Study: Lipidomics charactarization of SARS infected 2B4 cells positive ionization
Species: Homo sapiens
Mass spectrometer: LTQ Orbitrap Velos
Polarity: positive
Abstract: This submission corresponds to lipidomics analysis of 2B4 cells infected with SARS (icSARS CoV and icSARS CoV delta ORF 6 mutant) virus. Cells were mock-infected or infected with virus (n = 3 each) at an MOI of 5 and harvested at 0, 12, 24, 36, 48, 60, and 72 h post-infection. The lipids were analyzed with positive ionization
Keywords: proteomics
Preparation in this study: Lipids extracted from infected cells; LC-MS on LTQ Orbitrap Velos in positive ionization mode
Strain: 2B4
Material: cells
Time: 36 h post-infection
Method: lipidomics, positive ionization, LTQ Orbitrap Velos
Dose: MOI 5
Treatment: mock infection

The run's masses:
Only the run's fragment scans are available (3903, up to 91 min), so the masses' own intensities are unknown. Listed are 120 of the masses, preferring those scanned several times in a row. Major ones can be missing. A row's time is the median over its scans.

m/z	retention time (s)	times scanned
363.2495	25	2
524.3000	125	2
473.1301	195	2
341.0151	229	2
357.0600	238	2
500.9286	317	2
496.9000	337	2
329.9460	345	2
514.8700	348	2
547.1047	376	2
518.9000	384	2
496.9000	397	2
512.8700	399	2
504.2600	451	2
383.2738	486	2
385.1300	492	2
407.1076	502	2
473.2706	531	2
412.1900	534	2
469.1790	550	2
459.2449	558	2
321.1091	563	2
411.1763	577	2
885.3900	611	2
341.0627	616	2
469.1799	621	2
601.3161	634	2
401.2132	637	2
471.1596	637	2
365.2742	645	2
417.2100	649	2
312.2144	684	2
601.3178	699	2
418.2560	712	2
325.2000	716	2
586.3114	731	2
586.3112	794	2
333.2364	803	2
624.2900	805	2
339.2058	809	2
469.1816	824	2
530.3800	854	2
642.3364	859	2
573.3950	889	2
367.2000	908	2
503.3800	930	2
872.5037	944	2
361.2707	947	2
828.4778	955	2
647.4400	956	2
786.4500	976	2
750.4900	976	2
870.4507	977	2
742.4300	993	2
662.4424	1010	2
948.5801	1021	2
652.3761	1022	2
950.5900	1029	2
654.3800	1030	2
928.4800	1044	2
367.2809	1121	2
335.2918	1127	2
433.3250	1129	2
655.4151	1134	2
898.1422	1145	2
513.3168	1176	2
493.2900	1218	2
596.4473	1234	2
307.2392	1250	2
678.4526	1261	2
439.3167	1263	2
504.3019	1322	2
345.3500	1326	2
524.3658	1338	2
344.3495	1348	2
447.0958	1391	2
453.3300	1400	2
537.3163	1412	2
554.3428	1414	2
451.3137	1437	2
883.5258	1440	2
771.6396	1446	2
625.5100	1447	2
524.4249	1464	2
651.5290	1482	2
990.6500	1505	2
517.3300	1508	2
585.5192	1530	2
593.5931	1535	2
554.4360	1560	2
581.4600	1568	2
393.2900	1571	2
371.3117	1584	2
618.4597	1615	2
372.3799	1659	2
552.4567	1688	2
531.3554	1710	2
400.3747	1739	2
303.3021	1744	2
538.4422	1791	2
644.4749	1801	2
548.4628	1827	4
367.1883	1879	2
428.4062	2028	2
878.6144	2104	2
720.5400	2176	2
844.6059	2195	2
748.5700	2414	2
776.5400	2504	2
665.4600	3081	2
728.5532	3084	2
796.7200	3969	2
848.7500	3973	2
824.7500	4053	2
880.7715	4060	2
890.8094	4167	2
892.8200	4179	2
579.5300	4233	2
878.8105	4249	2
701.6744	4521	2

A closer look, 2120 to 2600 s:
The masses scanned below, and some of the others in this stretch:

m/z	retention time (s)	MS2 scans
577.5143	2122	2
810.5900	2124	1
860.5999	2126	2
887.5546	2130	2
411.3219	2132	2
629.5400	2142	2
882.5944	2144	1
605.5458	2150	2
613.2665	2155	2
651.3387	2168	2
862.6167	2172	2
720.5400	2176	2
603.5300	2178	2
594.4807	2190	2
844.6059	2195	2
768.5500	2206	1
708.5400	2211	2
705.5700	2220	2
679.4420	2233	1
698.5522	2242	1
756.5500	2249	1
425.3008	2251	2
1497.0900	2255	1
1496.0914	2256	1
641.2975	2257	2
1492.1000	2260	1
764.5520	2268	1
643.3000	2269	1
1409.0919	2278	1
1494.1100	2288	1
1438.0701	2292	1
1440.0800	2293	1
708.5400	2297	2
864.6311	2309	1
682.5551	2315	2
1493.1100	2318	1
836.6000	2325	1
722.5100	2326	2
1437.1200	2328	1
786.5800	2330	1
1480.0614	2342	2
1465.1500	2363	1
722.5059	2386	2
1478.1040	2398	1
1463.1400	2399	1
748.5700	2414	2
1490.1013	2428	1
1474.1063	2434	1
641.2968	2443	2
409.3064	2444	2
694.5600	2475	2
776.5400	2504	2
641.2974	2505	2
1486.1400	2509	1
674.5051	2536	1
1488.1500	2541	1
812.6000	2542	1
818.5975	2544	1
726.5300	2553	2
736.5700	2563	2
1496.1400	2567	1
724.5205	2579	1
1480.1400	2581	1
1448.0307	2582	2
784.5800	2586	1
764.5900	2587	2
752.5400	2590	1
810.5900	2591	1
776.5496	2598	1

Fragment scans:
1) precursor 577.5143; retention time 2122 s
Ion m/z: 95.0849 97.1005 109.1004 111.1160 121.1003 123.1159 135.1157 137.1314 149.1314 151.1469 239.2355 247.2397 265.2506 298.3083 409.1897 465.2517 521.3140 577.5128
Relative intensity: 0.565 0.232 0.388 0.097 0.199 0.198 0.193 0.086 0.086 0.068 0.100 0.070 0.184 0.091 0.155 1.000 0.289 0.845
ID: Tentative composition C37H69O4+. Estimated probability 0.80.

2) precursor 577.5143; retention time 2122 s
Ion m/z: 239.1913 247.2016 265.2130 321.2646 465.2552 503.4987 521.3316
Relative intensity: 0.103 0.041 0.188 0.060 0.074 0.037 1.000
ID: Tentative composition C37H69O4+. This scan alone may not settle the call. Some main peaks are unassigned, so the spectrum may be mixed.

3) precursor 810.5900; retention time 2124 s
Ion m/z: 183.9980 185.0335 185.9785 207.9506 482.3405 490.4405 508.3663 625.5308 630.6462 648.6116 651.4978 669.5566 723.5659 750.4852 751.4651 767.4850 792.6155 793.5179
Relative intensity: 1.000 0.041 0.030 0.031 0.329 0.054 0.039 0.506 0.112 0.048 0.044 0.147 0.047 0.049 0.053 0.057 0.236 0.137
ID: Tentative composition C46H85NO8P+. This scan alone may not settle the call. Some main peaks are unassigned, so the spectrum may be mixed.

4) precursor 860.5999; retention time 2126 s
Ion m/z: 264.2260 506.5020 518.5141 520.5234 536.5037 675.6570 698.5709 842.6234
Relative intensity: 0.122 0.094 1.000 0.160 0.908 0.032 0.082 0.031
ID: The ion is C46H86NO13+. This scan alone may not settle the call.

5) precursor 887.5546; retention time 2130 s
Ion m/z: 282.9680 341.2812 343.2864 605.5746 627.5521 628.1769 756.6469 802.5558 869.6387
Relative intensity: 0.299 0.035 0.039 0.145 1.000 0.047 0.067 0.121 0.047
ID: Likely formula C45H85O13P ([M+Na]+, ion C45H85NaO13P+). Estimated probability 0.93. Likely class: Glycerophospholipids. This scan alone may not settle the call.

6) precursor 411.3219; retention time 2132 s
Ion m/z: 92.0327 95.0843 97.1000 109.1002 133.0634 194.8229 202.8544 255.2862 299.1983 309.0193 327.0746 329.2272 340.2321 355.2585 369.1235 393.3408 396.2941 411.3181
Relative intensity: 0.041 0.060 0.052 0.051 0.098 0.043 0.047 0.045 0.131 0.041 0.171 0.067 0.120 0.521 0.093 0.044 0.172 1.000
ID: Fragments with one fitting formula: 109.1002 C8H13+, 97.1000 C7H13+, 95.0843 C7H11+. No formula scored well. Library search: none.

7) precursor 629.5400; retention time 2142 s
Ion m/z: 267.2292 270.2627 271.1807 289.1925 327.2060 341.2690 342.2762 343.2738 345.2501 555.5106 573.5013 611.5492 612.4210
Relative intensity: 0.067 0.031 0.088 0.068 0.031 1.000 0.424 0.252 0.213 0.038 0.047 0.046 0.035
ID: Formula candidates: C36H73N2O6+ 0.19. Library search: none.

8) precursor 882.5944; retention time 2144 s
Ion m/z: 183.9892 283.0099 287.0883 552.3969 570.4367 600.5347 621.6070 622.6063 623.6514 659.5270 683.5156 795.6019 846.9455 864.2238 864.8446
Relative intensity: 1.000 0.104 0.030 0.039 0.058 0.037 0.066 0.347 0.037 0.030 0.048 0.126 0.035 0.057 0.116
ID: Tentative composition C52H85NO8P+. This scan alone may not settle the call.

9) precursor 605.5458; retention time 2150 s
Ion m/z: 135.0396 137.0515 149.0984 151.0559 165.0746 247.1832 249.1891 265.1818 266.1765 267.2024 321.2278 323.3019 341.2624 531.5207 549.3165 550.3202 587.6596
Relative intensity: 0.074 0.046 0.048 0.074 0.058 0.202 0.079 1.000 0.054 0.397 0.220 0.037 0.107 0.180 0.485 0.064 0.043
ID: The ion is C39H73O4+. This scan alone may not settle the call.

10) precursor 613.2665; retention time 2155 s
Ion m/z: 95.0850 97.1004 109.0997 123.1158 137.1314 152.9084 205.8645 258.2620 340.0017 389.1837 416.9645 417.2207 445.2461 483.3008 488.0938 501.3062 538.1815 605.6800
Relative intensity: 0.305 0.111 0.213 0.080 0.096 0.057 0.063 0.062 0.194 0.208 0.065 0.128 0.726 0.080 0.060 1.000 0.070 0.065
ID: Fragments with one fitting formula: 137.1314 C10H17+, 123.1158 C9H15+, 109.0997 C8H13+, 97.1004 C7H13+, 95.0850 C7H11+. No formula scored well. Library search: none.

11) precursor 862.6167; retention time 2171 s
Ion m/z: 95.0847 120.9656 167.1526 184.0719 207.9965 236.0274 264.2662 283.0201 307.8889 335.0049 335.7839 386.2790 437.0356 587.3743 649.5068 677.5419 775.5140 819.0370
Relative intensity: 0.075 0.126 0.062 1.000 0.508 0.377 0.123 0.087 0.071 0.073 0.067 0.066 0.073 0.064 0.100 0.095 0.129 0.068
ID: Fragments with one fitting formula: 167.1526 C10H19N2+, 95.0847 C7H11+. No formula scored well. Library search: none.

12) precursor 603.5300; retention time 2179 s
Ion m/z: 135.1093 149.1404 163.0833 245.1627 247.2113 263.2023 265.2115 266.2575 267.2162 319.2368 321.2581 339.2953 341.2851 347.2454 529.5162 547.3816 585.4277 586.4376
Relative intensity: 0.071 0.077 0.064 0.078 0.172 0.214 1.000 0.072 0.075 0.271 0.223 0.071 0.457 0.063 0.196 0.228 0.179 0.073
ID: Tentative composition C39H71O4+.

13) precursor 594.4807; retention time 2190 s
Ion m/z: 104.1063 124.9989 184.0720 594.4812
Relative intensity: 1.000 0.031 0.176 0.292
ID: The ion is C32H69NO6P+. Estimated probability 1.00. Likely class: Glycerophospholipids.

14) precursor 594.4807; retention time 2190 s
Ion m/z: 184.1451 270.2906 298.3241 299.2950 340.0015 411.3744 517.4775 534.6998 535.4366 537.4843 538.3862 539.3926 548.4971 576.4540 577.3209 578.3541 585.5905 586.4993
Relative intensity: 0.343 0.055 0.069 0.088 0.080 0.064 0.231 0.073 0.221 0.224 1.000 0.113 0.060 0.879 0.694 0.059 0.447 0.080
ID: The ion is C32H69NO6P+. This scan alone may not settle the call.

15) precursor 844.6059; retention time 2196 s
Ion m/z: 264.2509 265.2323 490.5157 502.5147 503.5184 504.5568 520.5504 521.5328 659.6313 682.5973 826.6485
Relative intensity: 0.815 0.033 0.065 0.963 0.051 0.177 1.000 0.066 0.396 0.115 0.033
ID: The ion is C46H86NO12+. This scan alone may not settle the call.

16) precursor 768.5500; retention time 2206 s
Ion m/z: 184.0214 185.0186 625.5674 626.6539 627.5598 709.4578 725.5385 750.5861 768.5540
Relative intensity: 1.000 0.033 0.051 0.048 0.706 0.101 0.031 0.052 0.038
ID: Tentative composition C43H79NO8P+. This scan alone may not settle the call.

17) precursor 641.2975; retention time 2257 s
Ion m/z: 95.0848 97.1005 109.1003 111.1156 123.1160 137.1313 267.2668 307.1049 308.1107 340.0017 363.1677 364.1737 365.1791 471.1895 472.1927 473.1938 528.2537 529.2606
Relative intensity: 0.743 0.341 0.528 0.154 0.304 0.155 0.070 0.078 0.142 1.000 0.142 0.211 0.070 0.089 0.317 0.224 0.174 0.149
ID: Fragments with one fitting formula: 137.1313 C10H17+, 123.1160 C9H15+, 109.1003 C8H13+, 97.1005 C7H13+, 95.0848 C7H11+. No formula scored well. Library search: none.

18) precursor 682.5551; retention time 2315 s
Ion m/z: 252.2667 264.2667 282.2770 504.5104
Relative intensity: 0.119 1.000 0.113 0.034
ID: Peaks explained: 264.2667 C18H34N+, 252.2667 C17H34N+. Likely the lipid HexCer 34:1;O2 (C40H77NO8, [M+H-H2O]+). Estimated probability 0.81.

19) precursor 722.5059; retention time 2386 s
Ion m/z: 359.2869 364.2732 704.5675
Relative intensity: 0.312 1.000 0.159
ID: The ion is C41H73NO7P+. Estimated probability 0.98. Likely class: Glycerophospholipids. This scan alone may not settle the call.

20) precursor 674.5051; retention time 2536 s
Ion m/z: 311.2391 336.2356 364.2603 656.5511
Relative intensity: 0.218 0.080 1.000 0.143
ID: Tentatively the lipid PE O-32:2 (C37H72NO7P, [M+H]+). Estimated probability 0.63.

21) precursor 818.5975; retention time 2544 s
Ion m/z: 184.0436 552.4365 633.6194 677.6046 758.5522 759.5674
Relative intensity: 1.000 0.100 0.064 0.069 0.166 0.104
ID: Tentative composition C48H85NO7P+. This scan alone may not settle the call.

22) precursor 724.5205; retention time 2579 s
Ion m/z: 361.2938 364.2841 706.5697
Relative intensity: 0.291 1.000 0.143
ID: Tentative composition C41H75NO7P+. This scan alone may not settle the call.

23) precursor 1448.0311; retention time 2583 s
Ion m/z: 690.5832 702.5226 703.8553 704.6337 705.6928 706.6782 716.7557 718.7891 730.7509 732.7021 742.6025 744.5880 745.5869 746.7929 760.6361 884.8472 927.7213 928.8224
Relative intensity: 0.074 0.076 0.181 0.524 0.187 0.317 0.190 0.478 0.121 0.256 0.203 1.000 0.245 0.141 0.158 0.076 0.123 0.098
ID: Tentative composition C82H149N2O14P2+. Another ion of the same compound would help confirm this. Some main peaks are unassigned, so the spectrum may be mixed.

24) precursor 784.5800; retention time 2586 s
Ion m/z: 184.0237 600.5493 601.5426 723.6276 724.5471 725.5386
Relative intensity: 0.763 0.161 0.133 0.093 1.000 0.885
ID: Tentative composition C44H83NO8P+. This scan alone may not settle the call.

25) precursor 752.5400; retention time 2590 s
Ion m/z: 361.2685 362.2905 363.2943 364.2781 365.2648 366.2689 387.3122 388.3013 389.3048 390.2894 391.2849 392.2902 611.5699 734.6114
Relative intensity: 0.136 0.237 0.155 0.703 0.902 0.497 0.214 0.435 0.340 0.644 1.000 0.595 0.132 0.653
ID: Tentative composition C43H77NO7P+. The selected precursor is its M+2 isotope peak. Estimated probability 0.71.

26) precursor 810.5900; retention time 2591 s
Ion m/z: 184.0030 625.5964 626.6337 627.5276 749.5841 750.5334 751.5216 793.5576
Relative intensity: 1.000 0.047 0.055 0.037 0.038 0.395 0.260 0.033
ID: Tentative composition C46H85NO8P+. This scan alone may not settle the call.

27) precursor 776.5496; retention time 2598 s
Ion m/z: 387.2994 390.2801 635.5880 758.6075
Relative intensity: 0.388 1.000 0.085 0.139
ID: Tentative composition C45H79NO7P+. This scan alone may not settle the call.

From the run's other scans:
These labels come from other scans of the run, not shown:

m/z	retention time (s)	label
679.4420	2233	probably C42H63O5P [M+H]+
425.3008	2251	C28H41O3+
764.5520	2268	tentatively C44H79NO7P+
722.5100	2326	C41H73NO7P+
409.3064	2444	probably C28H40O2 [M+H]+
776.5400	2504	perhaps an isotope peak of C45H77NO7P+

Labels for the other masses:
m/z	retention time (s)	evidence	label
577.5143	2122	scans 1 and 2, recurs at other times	tentatively C37H69O4+ (perhaps background, or a peak's tail)
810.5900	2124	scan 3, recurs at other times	tentatively C46H85NO8P+ (the spectrum may be mixed) (perhaps background, or a peak's tail)
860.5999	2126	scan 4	probably C46H86NO13+
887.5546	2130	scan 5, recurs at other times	probably C45H85O13P [M+Na]+ (perhaps background, or a peak's tail)
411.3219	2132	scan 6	unassigned
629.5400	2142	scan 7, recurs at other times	unassigned (perhaps background, or a peak's tail)
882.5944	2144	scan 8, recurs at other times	tentatively C52H85NO8P+ (perhaps background, or a peak's tail)
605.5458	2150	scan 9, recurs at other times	probably C39H73O4+ (perhaps background, or a peak's tail)
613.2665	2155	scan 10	unassigned
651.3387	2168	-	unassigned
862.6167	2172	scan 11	unassigned
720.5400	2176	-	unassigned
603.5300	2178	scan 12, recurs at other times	tentatively C39H71O4+ (perhaps background, or a peak's tail)
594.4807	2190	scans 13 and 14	C32H69NO6P+
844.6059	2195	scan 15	probably C46H86NO12+
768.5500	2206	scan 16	tentatively C43H79NO8P+
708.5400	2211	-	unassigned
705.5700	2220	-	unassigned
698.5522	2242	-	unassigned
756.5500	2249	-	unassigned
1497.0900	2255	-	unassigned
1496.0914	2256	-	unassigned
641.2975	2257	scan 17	unassigned
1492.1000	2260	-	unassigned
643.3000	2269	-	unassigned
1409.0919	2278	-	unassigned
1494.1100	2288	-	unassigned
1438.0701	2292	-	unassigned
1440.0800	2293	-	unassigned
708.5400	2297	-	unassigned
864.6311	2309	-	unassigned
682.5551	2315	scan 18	likely HexCer 34:1;O2, C40H77NO8 [M+H-H2O]+
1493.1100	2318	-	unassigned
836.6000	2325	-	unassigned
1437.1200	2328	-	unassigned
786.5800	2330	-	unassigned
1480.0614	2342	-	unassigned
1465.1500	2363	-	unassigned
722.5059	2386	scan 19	probably C41H73NO7P+
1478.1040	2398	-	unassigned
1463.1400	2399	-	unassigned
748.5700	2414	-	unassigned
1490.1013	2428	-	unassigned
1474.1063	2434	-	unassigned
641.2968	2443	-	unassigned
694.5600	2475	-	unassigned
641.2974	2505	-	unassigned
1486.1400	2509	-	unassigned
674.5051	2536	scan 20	tentatively PE O-32:2, C37H72NO7P [M+H]+
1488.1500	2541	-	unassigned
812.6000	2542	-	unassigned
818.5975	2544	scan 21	tentatively C48H85NO7P+
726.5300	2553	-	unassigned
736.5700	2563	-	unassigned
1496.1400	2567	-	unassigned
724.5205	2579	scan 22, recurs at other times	tentatively C41H75NO7P+ (perhaps background, or a peak's tail)
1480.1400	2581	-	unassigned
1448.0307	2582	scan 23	tentatively C82H149N2O14P2+ (the spectrum may be mixed)
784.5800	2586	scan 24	tentatively C44H83NO8P+
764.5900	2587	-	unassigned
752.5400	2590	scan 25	perhaps an isotope peak of C43H77NO7P+
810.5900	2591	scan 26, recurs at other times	tentatively C46H85NO8P+ (perhaps background, or a peak's tail)
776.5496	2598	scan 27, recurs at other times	tentatively C45H79NO7P+ (perhaps background, or a peak's tail)